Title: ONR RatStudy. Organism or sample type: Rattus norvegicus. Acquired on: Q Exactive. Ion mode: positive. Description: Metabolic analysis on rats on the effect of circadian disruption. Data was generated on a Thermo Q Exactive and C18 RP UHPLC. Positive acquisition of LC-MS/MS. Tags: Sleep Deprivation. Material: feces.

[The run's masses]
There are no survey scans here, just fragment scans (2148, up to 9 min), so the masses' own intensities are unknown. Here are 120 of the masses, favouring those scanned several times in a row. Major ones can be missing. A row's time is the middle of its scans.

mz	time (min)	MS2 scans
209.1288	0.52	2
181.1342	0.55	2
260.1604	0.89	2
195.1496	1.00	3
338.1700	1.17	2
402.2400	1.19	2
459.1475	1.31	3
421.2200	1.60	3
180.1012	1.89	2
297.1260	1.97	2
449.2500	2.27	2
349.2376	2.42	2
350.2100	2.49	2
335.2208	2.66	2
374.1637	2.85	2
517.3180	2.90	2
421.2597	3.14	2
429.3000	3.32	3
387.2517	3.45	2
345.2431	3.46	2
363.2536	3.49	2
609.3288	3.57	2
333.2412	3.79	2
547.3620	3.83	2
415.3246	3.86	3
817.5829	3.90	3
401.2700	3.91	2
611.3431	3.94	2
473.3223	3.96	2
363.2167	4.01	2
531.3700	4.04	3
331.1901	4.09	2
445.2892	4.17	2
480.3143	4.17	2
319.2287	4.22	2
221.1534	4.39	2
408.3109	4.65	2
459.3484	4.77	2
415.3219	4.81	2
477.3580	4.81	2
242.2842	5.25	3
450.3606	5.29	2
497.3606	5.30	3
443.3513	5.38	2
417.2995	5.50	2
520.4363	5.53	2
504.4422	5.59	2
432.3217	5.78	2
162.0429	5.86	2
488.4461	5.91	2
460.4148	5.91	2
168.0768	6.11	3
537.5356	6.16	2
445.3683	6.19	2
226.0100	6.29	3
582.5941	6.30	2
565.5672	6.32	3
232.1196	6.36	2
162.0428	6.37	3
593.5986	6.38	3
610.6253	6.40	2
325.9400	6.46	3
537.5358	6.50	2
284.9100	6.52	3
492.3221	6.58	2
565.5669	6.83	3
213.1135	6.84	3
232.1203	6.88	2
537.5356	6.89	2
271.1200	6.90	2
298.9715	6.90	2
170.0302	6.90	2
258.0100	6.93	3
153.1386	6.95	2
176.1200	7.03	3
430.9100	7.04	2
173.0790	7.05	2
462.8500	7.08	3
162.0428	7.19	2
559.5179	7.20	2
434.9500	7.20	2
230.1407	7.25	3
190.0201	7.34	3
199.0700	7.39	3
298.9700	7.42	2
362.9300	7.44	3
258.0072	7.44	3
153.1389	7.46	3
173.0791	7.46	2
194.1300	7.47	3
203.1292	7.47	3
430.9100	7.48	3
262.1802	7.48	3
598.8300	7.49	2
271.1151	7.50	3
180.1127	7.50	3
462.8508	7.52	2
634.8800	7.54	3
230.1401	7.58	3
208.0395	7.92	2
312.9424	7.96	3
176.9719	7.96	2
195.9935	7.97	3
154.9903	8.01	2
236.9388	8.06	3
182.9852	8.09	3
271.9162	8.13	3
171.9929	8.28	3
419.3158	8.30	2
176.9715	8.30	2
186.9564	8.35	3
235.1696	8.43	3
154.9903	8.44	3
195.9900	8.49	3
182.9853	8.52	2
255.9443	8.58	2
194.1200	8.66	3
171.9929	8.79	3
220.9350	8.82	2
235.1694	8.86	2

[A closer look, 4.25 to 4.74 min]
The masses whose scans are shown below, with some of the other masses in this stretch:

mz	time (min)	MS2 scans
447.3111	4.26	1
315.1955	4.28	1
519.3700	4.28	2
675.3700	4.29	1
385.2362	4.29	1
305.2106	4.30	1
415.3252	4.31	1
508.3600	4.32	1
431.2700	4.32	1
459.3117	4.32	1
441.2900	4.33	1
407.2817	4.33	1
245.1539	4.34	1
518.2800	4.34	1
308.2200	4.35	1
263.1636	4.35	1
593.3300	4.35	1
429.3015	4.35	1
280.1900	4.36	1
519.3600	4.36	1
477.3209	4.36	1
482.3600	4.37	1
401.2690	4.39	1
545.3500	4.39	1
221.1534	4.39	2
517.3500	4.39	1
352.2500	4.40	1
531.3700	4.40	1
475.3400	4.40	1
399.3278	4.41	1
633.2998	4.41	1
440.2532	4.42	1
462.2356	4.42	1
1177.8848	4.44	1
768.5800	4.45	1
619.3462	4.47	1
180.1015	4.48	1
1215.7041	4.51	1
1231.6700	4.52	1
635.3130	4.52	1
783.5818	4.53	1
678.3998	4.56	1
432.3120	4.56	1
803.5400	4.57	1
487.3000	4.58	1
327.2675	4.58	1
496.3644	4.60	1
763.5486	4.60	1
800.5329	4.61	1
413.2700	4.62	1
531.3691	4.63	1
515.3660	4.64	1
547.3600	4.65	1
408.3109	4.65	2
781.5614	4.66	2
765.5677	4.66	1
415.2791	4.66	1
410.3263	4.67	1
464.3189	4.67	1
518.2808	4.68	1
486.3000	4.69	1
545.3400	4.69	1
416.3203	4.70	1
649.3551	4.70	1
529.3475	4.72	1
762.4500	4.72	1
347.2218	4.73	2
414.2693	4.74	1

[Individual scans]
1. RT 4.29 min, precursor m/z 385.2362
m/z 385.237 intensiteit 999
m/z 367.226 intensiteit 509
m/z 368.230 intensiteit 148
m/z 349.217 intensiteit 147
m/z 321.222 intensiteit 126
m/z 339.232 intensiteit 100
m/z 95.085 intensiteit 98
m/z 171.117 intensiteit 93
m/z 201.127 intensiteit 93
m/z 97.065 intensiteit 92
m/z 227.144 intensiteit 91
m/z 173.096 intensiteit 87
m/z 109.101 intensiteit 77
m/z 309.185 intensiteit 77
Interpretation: Level 3: related to the [M+H-2H2O]+ ion of 3-alpha-7-beta-12-keto, CC(CCC(=O)O)C1CCC2C3C(O)CC4CC(O)CCC4(C)C3CC(=O)C12C, with +O -H2 (+13.9793 Da). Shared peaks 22, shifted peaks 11. Ion formula C24H33O4+. Treat the relationship as a lead only.
Fragment ions:
- 385.237 C24H33O4+ (precursor)
- 367.226 C24H31O3+
- 349.217 C24H29O2+
- 339.232 C23H31O2+
- 321.222 C23H29O+
- 227.144 C16H19O+
- 201.127 C14H17O+
- 173.096 C12H13O+
- 171.117 C13H15+
- 95.085 C7H11+

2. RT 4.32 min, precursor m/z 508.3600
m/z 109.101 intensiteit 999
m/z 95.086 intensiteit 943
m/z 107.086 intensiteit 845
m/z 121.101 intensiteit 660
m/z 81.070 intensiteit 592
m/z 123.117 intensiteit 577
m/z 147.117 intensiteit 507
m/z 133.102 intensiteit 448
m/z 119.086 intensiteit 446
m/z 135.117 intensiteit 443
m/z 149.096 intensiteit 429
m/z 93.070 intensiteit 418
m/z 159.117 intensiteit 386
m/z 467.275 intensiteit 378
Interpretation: Best ion formula, uncertain: C29H50NO6+. Another ion of the same compound would help confirm this. Estimated probability 0.75.
Fragment ions:
- 159.117 C12H15+
- 149.096 C10H13O+
- 147.117 C11H15+
- 135.117 C10H15+
- 133.102 C10H13+
- 123.117 C9H15+
- 121.101 C9H13+
- 119.086 C9H11+
- 109.101 C8H13+
- 107.086 C8H11+
- 95.086 C7H11+
- 93.070 C7H9+
- 81.070 C6H9+

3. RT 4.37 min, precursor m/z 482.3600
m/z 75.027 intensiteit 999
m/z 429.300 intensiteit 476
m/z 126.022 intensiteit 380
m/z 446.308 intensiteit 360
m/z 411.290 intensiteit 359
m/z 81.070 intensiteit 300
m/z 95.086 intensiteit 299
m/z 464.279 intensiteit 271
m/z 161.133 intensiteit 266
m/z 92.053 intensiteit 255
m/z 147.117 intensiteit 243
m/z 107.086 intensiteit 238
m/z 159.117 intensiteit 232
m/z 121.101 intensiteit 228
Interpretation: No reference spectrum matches. No formula scored well. Low-mass fragments fit 161.133 C12H17+, 159.117 C12H15+, 147.117 C11H15+, 121.101 C9H13+, 107.086 C8H11+, 95.086 C7H11+, 81.070 C6H9+.

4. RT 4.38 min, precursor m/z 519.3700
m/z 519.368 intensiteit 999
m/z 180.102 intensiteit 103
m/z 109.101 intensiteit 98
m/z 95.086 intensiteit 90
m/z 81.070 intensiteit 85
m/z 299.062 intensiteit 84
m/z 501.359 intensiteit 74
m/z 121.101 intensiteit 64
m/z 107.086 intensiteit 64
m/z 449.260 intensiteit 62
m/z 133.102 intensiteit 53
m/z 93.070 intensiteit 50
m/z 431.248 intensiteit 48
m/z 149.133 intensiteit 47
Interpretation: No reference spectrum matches. No formula scored well. Precursor loses H2O to 501.359. Low-mass fragments fit 149.133 C11H17+, 133.102 C10H13+, 121.101 C9H13+, 109.101 C8H13+, 107.086 C8H11+, 95.086 C7H11+, 93.070 C7H9+, 81.070 C6H9+.

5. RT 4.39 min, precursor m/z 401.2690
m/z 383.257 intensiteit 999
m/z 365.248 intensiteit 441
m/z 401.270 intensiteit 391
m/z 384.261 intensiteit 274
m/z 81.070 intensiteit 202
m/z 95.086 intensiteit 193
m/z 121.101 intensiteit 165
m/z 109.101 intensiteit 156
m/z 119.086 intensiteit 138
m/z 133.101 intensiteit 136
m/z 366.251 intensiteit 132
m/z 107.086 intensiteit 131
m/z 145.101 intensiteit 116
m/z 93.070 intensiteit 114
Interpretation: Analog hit: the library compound | CC(CCC(=O)O)C1CCC2C3CC(=O)C4CC(O)CCC4(C)C3CCC12C | [M+H-H2O]+ | delta +27.9949 | +CO. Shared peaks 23, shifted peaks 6. That gives C25H37O4+. The link is tentative.
Fragment ions:
- 401.270 C25H37O4+ (precursor)
- 383.257 C25H35O3+
- 365.248 C25H33O2+
- 145.101 C11H13+
- 133.101 C10H13+
- 121.101 C9H13+
- 119.086 C9H11+
- 109.101 C8H13+
- 107.086 C8H11+
- 95.086 C7H11+

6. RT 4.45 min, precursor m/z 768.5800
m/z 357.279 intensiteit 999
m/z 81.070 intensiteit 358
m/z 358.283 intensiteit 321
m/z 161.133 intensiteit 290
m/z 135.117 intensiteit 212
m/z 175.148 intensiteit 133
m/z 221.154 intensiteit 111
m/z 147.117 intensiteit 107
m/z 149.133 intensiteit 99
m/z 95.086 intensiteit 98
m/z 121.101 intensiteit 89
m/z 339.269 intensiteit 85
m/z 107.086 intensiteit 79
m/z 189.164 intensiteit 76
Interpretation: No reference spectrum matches. No formula scored well. Low-mass fragments fit 161.133 C12H17+, 149.133 C11H17+, 147.117 C11H15+, 135.117 C10H15+, 121.101 C9H13+, 107.086 C8H11+, 95.086 C7H11+, 81.070 C6H9+.

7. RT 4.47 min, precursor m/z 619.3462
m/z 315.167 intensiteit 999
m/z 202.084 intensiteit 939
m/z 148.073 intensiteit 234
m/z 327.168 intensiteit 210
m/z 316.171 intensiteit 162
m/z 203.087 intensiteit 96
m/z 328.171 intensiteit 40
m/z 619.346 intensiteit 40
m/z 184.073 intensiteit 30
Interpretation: [M+Na]+ of C33H48N4O6, probably Stercobilinogen, CCC1C(=O)NC(Cc2[nH]c(Cc3[nH]c(CC4NC(=O)C(C)C4CC)c(C)c3CCC(=O)O)c(CCC(=O)O)c2C)C1C. Estimated probability 0.77.
Fragment ions:
- 619.346 C33H48N4NaO6+ (precursor)
- 202.084 C10H13NNaO2+
- 148.073 C7H11NNaO+
Ranked candidates for C33H48N4O6 [M+Na]+:
- Stercobilinogen, CCC1C(=O)NC(Cc2[nH]c(Cc3[nH]c(CC4NC(=O)C(C)C4CC)c(C)c3CCC(=O)O)c(CCC(=O)O)c2C)C1C 77%
- something else 23%

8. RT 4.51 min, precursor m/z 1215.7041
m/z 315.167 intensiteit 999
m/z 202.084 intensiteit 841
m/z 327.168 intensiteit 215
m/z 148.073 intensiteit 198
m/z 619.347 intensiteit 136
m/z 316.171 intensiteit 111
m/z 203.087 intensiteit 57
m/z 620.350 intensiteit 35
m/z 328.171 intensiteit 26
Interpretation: Comes out with scan 7, and together they fit one molecule, C33H48N4O6, as [M+Na]+ there and [2M+Na]+ here. The ion is then C66H96N8NaO12+.
Fragment ions:
- 148.073 C7H11NNaO+

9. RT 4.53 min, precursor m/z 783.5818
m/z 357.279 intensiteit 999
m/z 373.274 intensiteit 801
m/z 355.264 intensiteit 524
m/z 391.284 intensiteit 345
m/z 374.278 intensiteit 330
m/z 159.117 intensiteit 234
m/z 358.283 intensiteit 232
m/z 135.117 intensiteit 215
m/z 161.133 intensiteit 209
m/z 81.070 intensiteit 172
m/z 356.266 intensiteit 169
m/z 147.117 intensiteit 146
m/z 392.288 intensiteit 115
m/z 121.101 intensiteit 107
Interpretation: Best ion formula, uncertain: C48H79O8+. This scan alone may not settle the call. Estimated probability 0.69.
Fragment ions:
- 391.284 C24H39O4+
- 373.274 C24H37O3+
- 357.279 C24H37O2+
- 355.264 C24H35O2+
- 161.133 C12H17+
- 159.117 C12H15+
- 147.117 C11H15+
- 135.117 C10H15+
- 121.101 C9H13+
- 81.070 C6H9+
Ranked candidates for C48H78O8 [M+H]+:
- CC(CCC(=O)O)C1CCC2C3C(O)CC4CC(OC(=O)CCC(C)C5CCC6C7C(O)CC8CC(O)CCC8(C)C7CC(O)C56C)CCC4(C)C3CCC12C 24%
- CC(CCC(=O)OC1CCC2(C)C(C1)CC(O)C1C2CC(O)C2(C)C(C(C)CCC(=O)O)CCC12)C1CCC2C3CCC4CC(O)CCC4(C)C3CC(O)C12C 6%
- CC(CCC(=O)OC1CCC2(C)C(C1)CC(O)C1C2CC(O)C2(C)C(C(C)CCC(=O)O)CCC12)C1CCC2C3C(O)CC4CC(O)CCC4(C)C3CCC12C 5%
- something else 65%

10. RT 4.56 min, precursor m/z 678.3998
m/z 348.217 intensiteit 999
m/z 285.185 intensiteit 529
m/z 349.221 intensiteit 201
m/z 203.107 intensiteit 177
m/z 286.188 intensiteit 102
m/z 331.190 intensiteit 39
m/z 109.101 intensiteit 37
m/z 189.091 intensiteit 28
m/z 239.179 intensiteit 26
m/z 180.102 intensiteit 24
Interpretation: Best ion formula, uncertain: C40H56NO8+. Another ion of the same compound would help confirm this. Estimated probability 0.72.
Fragment ions:
- 348.217 C20H30NO4+
- 285.185 C19H25O2+
- 203.107 C13H15O2+

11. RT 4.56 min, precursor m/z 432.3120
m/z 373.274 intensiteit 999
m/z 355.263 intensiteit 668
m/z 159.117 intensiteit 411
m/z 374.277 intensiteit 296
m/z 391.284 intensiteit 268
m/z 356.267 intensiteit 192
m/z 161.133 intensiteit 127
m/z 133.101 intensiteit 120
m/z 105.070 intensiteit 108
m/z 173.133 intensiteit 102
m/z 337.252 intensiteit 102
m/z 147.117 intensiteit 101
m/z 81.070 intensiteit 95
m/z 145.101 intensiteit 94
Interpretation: Likely formula C26H38O4 ([M+NH4]+, ion C26H42NO4+). This scan alone may not settle the call. Estimated probability 0.73.
Fragment ions:
- 391.284 C24H39O4+
- 373.274 C24H37O3+
- 355.263 C24H35O2+
- 337.252 C24H33O+
- 173.133 C13H17+
- 161.133 C12H17+
- 159.117 C12H15+
- 147.117 C11H15+
- 145.101 C11H13+
- 133.101 C10H13+
- 105.070 C8H9+
- 81.070 C6H9+

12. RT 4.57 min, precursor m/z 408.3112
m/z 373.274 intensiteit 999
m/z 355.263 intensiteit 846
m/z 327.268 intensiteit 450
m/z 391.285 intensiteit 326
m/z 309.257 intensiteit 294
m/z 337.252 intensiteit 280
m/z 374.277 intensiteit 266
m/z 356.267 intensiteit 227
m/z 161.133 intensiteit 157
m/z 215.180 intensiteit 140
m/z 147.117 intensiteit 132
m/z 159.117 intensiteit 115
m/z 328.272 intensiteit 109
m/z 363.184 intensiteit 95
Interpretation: [M+NH4]+ of C24H38O4; best candidate, uncertain: 12-Ketolithocholic acid, CC(CCC(=O)O)C1CCC2C3CCC4CC(O)CCC4(C)C3CC(=O)C12C. Estimated probability 0.57. Class: Steroids and steroid derivatives.
Fragment ions:
- 391.285 C24H39O4+
- 373.274 C24H37O3+
- 355.263 C24H35O2+
- 337.252 C24H33O+
- 327.268 C23H35O+
- 309.257 C23H33+
- 215.180 C16H23+
- 161.133 C12H17+
- 159.117 C12H15+
- 147.117 C11H15+
Ranked candidates for C24H38O4 [M+NH4]+:
- 12-Ketolithocholic acid, CC(CCC(=O)O)C1CCC2C3CCC4CC(O)CCC4(C)C3CC(=O)C12C 57%
- 7beta-Hydroxy-12-oxo-5beta-cholan-24-oic Acid, CC(CCC(=O)O)C1CCC2C3C(O)CC4CCCCC4(C)C3CC(=O)C12C 7%
- 3a,7k-chenodeoxy-cholic-acid, CC(CCC(=O)O)C1CCC2C3C(=O)CC4CC(O)CCC4(C)C3CCC12C 6%
- something else 30%

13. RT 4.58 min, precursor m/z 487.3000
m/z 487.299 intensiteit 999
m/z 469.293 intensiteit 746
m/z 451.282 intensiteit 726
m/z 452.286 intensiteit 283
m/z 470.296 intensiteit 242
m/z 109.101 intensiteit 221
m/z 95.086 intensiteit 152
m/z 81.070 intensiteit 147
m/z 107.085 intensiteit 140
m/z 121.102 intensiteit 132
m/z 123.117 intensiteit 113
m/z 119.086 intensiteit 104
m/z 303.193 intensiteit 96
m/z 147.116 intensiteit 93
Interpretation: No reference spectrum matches. Tentative formulas, best first: C24H43N2O8+, score 0.61. The first would be C24H42N2O8 as [M+H]+. If C24H43N2O8+: fragment formulas: 469.293 C24H41N2O7+, 451.282 C24H39N2O6+, 303.193 C14H27N2O5+, 147.116 C11H15+, 123.117 C9H15+, 121.102 C9H13+, 119.086 C9H11+, 109.101 C8H13+, 107.085 C8H11+, 95.086 C7H11+, 81.070 C6H9+.

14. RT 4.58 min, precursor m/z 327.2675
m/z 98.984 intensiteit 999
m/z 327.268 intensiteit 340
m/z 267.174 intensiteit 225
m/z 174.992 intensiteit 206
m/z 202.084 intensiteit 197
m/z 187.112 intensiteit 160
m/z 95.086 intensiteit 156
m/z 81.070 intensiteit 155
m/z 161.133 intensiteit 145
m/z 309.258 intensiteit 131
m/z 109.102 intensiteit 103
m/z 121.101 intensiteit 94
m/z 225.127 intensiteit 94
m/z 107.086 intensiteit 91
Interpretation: Ion formula C23H35O+; adduct and structure open. Much of the strong signal is not assigned to this ion.

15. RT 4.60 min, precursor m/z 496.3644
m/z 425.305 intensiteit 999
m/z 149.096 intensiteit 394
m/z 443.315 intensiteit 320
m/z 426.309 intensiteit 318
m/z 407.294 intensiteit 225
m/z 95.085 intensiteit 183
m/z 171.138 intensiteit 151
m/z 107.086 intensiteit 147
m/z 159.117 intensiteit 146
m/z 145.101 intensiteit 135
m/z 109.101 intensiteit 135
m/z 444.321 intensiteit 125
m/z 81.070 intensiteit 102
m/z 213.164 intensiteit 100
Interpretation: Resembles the [M+NH4]+ spectrum of trihydroxycholestanoic acid (CC(CCCC(C)C1CCC2C3C(O)CC4CC(O)CCC4(C)C3CC(O)C12C)C(=O)O, m/z 468.3684); the precursor differs by +CO. 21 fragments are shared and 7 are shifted. Formula C28H46O6, [M+NH4]+. The scaffold is a hypothesis.
Fragment ions:
- 443.315 C28H43O4+
- 425.305 C28H41O3+
- 407.294 C28H39O2+
- 213.164 C16H21+
- 159.117 C12H15+
- 149.096 C10H13O+
- 145.101 C11H13+
- 109.101 C8H13+
- 107.086 C8H11+
- 95.085 C7H11+
- 81.070 C6H9+

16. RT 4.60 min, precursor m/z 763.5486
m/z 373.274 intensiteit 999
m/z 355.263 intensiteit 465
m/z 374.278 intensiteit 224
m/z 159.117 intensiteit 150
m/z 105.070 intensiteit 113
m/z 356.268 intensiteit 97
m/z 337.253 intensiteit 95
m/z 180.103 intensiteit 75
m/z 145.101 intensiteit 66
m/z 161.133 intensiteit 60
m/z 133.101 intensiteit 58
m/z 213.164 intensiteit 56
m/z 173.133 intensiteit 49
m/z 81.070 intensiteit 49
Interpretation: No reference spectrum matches. No formula scored well. Low-mass fragments fit 161.133 C12H17+, 159.117 C12H15+, 145.101 C11H13+, 133.101 C10H13+, 105.070 C8H9+.

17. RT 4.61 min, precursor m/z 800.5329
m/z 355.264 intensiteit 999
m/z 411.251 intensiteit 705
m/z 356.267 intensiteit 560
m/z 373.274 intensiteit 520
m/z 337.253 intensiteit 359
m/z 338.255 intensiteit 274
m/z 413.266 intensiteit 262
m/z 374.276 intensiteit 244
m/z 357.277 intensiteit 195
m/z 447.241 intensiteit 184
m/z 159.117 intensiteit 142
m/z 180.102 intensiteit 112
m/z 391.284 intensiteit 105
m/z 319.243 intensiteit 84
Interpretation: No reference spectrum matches. No formula scored well. Low-mass fragments fit 159.117 C12H15+.

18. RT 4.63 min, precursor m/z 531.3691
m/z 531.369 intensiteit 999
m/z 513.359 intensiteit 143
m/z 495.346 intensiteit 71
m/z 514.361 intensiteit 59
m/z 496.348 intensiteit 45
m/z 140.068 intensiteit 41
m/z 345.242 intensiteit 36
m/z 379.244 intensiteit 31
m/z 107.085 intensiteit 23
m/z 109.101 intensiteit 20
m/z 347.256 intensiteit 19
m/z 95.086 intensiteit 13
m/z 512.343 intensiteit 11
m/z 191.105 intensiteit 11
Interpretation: Best ion formula, uncertain: C32H51O6+. Another ion of the same compound would help confirm this. Estimated probability 0.77.
Fragment ions:
- 531.369 C32H51O6+ (precursor)
- 513.359 C32H49O5+
- 495.346 C32H47O4+
- 345.242 C22H33O3+
- 109.101 C8H13+
- 107.085 C8H11+
- 95.086 C7H11+

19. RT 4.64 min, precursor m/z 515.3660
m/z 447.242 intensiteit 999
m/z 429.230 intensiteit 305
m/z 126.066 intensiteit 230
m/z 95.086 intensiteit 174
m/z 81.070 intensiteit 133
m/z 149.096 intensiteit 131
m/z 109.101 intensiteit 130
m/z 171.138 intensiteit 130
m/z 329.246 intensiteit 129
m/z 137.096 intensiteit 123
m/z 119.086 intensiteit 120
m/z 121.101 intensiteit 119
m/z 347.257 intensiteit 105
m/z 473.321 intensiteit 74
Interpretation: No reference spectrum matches. No formula scored well. Low-mass fragments fit 121.101 C9H13+, 119.086 C9H11+, 109.101 C8H13+, 95.086 C7H11+, 81.070 C6H9+.

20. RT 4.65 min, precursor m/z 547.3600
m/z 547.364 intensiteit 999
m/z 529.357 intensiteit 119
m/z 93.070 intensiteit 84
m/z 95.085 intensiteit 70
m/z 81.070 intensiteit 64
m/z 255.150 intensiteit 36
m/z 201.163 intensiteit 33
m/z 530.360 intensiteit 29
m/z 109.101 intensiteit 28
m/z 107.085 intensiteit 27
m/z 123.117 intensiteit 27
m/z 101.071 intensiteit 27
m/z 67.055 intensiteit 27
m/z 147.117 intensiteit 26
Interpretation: Best ion formula, uncertain: C30H52NaO7+. Another ion of the same compound would help confirm this. Estimated probability 0.80.
Fragment ions:
- 547.364 C30H52NaO7+ (precursor)
- 201.163 C15H21+
- 147.117 C11H15+
- 123.117 C9H15+
- 109.101 C8H13+
- 107.085 C8H11+
- 95.085 C7H11+
- 93.070 C7H9+
- 81.070 C6H9+
- 67.055 C5H7+

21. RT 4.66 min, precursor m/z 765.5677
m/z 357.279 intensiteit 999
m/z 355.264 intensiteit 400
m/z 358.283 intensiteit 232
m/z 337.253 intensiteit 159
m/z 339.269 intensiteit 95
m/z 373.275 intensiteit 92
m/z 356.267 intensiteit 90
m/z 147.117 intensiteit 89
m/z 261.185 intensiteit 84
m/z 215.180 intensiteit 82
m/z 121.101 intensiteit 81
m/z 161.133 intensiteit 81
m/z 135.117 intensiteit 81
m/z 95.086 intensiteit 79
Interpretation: Tentatively CC(CCC(=O)OC1CCC2(C)C(C1)CC(O)C1C2CCC2(C)C(C(C)CCC(=O)O)CCC12)C1CCC2C3C(=O)CC4CC(O)CCC4(C)C3CCC12C or a related isomer (C48H76O7, [M+H]+). Estimated probability 0.51. Class: Steroids and steroid derivatives. This scan alone may not settle the call.
Fragment ions:
- 373.275 C24H37O3+
- 357.279 C24H37O2+
- 355.264 C24H35O2+
- 339.269 C24H35O+
- 337.253 C24H33O+
- 261.185 C17H25O2+
- 215.180 C16H23+
- 161.133 C12H17+
- 147.117 C11H15+
- 135.117 C10H15+
- 121.101 C9H13+
- 95.086 C7H11+
Ranked candidates:
- CC(CCC(=O)OC1CCC2(C)C(C1)CC(O)C1C2CCC2(C)C(C(C)CCC(=O)O)CCC12)C1CCC2C3C(=O)CC4CC(O)CCC4(C)C3CCC12C as [M+H]+ 22%
- CC(CCC(=O)O)C1CCC2C3C(O)CC4CC(OC(=O)CCC(C)C5CCC6C7C(O)CC8CC(O)CCC8(C)C7CC(O)C56C)CCC4(C)C3CCC12C as [M+H-H2O]+ 7%
- CC(CCC(=O)OC1CCC2(C)C(CCC3C2CC(O)C2(C)C(C(C)CCC(=O)O)CCC32)C1)C1CCC2C3CCC4CC(O)CCC4(C)C3CC(=O)C12C as [M+H]+ 4%
- something else 67%

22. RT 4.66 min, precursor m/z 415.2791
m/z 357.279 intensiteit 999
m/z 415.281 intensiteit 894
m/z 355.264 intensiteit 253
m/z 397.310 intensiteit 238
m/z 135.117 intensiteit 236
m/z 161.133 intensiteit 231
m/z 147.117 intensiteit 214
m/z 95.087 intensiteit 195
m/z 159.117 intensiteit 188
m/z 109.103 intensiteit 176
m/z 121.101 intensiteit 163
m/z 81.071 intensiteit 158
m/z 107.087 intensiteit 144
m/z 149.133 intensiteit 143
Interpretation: Likely ChenoDeoxyCholic acid, CC(CCC(=O)O)C1CCC2C3C(O)CC4CC(O)CCC4(C)C3CCC12C or a close isomer (C24H40O4, [M+Na]+). Estimated probability 0.85. Class: Steroids and steroid derivatives.
Fragment ions:
- 415.281 C24H40NaO4+ (precursor)
- 357.279 C24H37O2+
- 355.264 C24H35O2+
- 161.133 C12H17+
- 159.117 C12H15+
- 149.133 C11H17+
- 147.117 C11H15+
- 135.117 C10H15+
- 121.101 C9H13+

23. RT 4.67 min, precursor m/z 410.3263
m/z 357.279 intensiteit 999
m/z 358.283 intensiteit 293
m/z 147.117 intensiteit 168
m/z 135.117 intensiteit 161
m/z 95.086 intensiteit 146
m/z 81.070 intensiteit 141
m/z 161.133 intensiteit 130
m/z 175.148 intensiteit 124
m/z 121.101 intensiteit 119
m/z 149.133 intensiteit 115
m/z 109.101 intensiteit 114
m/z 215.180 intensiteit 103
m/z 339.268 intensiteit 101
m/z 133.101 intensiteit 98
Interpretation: Elutes with scan 22, and the two masses fit one molecule, C24H40O4, as [M+Na]+ there and [M+NH4]+ here. Without that clue: Likely Deoxycholic acid, CC(CCC(=O)O)C1CCC2C3CCC4CC(O)CCC4(C)C3CC(O)C12C or a close isomer (C24H40O4, [M+NH4]+). Estimated probability 0.84. Class: Steroids and steroid derivatives.
Fragment ions:
- 357.279 C24H37O2+
- 339.268 C24H35O+
- 215.180 C16H23+
- 175.148 C13H19+
- 161.133 C12H17+
- 149.133 C11H17+
- 147.117 C11H15+
- 135.117 C10H15+
- 133.101 C10H13+
- 121.101 C9H13+
- 109.101 C8H13+
- 95.086 C7H11+
- 81.070 C6H9+
Ranked candidates for C24H40O4 [M+NH4]+:
- Deoxycholic acid, CC(CCC(=O)O)C1CCC2C3CCC4CC(O)CCC4(C)C3CC(O)C12C 41%
- Hyodeoxycholic acid, CC(CCC(=O)O)C1CCC2C3CC(O)C4CC(O)CCC4(C)C3CCC12C 8%
- ChenoDeoxyCholic acid, CC(CCC(=O)O)C1CCC2C3C(O)CC4CC(O)CCC4(C)C3CCC12C 8%
- CC(CCC(=O)O)C1CCC2C3CCC4CC(O)CCC4(C)C3C(O)CC12C 4%
- 11beta,12beta-Dihydroxy-5beta-cholan-24-oic Acid, CC(CCC(=O)O)C1CCC2C3CCC4CCCCC4(C)C3C(O)C(O)C12C 4%
- something else 35%

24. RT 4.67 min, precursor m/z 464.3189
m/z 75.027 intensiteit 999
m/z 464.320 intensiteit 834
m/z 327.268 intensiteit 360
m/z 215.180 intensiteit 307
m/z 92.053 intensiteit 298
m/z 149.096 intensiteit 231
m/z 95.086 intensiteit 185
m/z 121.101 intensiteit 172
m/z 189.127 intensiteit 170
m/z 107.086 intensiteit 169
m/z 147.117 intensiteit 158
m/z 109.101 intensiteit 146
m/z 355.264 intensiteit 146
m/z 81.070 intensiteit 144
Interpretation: Likely formula C27H45NO3S ([M+H]+, ion C27H46NO3S+). Estimated probability 0.70.
Fragment ions:
- 464.320 C27H46NO3S+ (precursor)
- 355.264 C24H35O2+
- 327.268 C23H35O+
- 215.180 C16H23+
- 189.127 C13H17O+
- 149.096 C10H13O+
- 147.117 C11H15+
- 121.101 C9H13+
- 109.101 C8H13+
- 107.086 C8H11+
- 95.086 C7H11+
- 92.053 C3H10NS+
- 81.070 C6H9+
- 75.027 C3H7S+
Ranked candidates for C27H45NO3S [M+H]+:
- CSCCNC(=O)CCC(C)C1CCC2C3CCC4CC(O)CCC4(C)C3CC(=O)C12C (in silico) 12%
- something else 88%

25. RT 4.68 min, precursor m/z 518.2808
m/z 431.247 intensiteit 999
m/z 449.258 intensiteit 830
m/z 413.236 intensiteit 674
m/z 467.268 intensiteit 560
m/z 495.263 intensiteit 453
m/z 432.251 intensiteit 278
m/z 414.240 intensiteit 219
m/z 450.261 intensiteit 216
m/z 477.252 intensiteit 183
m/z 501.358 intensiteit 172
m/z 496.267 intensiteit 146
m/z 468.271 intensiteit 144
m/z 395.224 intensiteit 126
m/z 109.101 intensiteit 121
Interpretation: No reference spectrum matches. No formula scored well. Low-mass fragments fit 109.101 C8H13+.

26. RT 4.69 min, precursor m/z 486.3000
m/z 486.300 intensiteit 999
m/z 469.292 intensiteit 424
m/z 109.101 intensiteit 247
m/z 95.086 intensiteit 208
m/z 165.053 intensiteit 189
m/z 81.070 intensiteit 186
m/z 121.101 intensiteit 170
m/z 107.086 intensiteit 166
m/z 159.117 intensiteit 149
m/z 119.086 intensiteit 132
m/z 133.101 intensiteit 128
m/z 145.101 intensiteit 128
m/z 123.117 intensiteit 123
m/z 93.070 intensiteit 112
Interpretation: Comes out with scan 24, and the two masses fit one molecule, C27H45NO3S, as [M+H]+ there and [M+Na]+ here. So this ion is probably C27H45NNaO3S+.
Fragment ions:
- 486.300 C27H45NNaO3S+ (precursor)
- 165.053 C7H10NaO3+
- 159.117 C12H15+
- 145.101 C11H13+
- 133.101 C10H13+
- 123.117 C9H15+
- 121.101 C9H13+
- 119.086 C9H11+
- 109.101 C8H13+
- 107.086 C8H11+
- 95.086 C7H11+
- 93.070 C7H9+
- 81.070 C6H9+

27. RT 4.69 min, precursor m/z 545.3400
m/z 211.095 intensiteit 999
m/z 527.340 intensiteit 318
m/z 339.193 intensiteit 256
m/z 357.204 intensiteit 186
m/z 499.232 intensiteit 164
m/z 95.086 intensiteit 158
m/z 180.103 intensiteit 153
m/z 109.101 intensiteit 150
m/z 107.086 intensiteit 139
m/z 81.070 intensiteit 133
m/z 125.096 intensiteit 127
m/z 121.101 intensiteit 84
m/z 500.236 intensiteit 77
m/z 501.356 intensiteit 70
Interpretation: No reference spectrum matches. No formula scored well. Low-mass fragments fit 121.101 C9H13+, 109.101 C8H13+, 107.086 C8H11+, 95.086 C7H11+, 81.070 C6H9+.

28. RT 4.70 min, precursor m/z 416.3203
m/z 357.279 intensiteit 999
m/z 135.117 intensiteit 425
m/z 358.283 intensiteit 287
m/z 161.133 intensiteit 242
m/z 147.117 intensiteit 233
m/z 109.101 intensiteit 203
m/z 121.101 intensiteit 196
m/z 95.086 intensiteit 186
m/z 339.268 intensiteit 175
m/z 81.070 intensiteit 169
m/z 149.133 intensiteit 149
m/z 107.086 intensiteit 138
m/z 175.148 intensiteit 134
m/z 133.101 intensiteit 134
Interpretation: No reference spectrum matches. No formula scored well. Low-mass fragments fit 161.133 C12H17+, 149.133 C11H17+, 147.117 C11H15+, 135.117 C10H15+, 133.101 C10H13+, 121.101 C9H13+, 109.101 C8H13+, 107.086 C8H11+, 95.086 C7H11+, 81.070 C6H9+.

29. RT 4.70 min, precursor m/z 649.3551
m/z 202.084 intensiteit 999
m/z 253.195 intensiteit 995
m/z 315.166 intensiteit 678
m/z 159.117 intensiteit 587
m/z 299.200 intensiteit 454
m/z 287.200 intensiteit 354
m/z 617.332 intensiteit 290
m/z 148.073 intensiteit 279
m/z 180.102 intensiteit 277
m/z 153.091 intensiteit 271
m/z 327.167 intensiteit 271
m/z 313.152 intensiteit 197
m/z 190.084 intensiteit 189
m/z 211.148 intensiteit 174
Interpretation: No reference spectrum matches. No formula scored well. Low-mass fragments fit 159.117 C12H15+.

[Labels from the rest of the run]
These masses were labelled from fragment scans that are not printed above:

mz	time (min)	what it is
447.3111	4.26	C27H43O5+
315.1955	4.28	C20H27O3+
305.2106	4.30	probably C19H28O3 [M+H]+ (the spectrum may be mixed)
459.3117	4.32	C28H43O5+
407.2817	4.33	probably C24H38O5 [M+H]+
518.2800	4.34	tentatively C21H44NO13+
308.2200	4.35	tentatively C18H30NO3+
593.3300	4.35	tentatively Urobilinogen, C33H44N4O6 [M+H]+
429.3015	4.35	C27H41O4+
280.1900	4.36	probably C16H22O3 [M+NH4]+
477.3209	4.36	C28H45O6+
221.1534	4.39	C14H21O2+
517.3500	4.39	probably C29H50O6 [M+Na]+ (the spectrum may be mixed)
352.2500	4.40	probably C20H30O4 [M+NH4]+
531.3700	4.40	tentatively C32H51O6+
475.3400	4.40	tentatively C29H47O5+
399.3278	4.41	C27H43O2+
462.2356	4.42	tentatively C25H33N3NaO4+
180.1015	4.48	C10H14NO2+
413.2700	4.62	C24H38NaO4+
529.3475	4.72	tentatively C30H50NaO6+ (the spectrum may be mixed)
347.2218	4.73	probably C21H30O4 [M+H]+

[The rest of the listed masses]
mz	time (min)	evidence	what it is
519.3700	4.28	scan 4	unassigned
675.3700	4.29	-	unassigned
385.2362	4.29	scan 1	C24H33O4+
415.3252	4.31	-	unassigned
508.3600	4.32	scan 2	tentatively C29H50NO6+
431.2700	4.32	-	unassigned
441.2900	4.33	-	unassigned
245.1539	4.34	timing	probably [M+H-H2O]+ of the molecule that gives 280.1900 (C16H22O3)
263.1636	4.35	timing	probably [M+H]+ of the molecule that gives 280.1900 (C16H22O3)
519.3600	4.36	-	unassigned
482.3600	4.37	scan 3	unassigned
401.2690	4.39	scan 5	C25H37O4+
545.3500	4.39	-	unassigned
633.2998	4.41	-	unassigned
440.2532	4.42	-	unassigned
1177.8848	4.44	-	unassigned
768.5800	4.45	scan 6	unassigned
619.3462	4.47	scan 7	likely Stercobilinogen, C33H48N4O6 [M+Na]+
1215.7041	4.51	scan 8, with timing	probably [2M+Na]+ of the molecule that gives 619.3462 (likely Stercobilinogen)
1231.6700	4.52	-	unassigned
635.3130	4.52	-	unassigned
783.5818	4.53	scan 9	tentatively C48H79O8+
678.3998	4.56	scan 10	tentatively C40H56NO8+
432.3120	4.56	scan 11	probably C26H38O4 [M+NH4]+
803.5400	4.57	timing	probably [2M+Na]+ of the molecule that gives 408.3109 (tentatively 12-Ketolithocholic acid)
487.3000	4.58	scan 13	unassigned
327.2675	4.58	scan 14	probably C23H35O+ (the spectrum may be mixed)
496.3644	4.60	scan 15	probably C28H46O6 [M+NH4]+
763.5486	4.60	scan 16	unassigned
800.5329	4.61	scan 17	unassigned
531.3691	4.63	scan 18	tentatively C32H51O6+
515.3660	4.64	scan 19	unassigned
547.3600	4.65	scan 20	tentatively C30H52NaO7+
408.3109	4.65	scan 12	tentatively 12-Ketolithocholic acid, C24H38O4 [M+NH4]+
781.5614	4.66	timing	probably [2M+H]+ of the molecule that gives 408.3109 (tentatively 12-Ketolithocholic acid)
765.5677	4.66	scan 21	tentatively CC(CCC(=O)OC1CCC2(C)C(C1)CC(O)C1C2CCC2(C)C(C(C)CCC(=O)O)CCC12)C1CCC2C3C(=O)CC4CC(O)CCC4(C)C3CCC12C or an isomer, C48H76O7 [M+H]+
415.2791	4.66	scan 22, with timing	likely ChenoDeoxyCholic acid or an isomer, C24H40O4 [M+Na]+, though it may just be [M+Na]+ of the molecule that gives 410.3263 (likely Deoxycholic acid or an isomer)
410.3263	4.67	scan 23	likely Deoxycholic acid or an isomer, C24H40O4 [M+NH4]+
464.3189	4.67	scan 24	probably C27H45NO3S [M+H]+
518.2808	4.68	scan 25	unassigned
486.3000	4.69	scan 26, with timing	probably [M+Na]+ of the molecule that gives 464.3189 (C27H45NO3S)
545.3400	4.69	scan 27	unassigned
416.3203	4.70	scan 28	unassigned
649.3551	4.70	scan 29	unassigned
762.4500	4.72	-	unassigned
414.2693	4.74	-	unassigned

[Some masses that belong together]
- At 4.36 min, 3 masses probably come from one molecule, C16H22O3: 280.1900 [M+NH4]+, 263.1636 [M+H]+ and 245.1539 [M+H-H2O]+.
- At 4.47 min, 2 masses probably come from one molecule, likely Stercobilinogen (C33H48N4O6): 619.3462 [M+Na]+ and 1215.7041 [2M+Na]+.
- At 4.65 min, 3 masses probably come from one molecule, tentatively 12-Ketolithocholic acid (C24H38O4): 408.3109 [M+NH4]+, 781.5614 [2M+H]+ and 803.5400 [2M+Na]+.
- At 4.67 min, 2 masses probably come from one molecule, C27H45NO3S: 464.3189 [M+H]+ and 486.3000 [M+Na]+.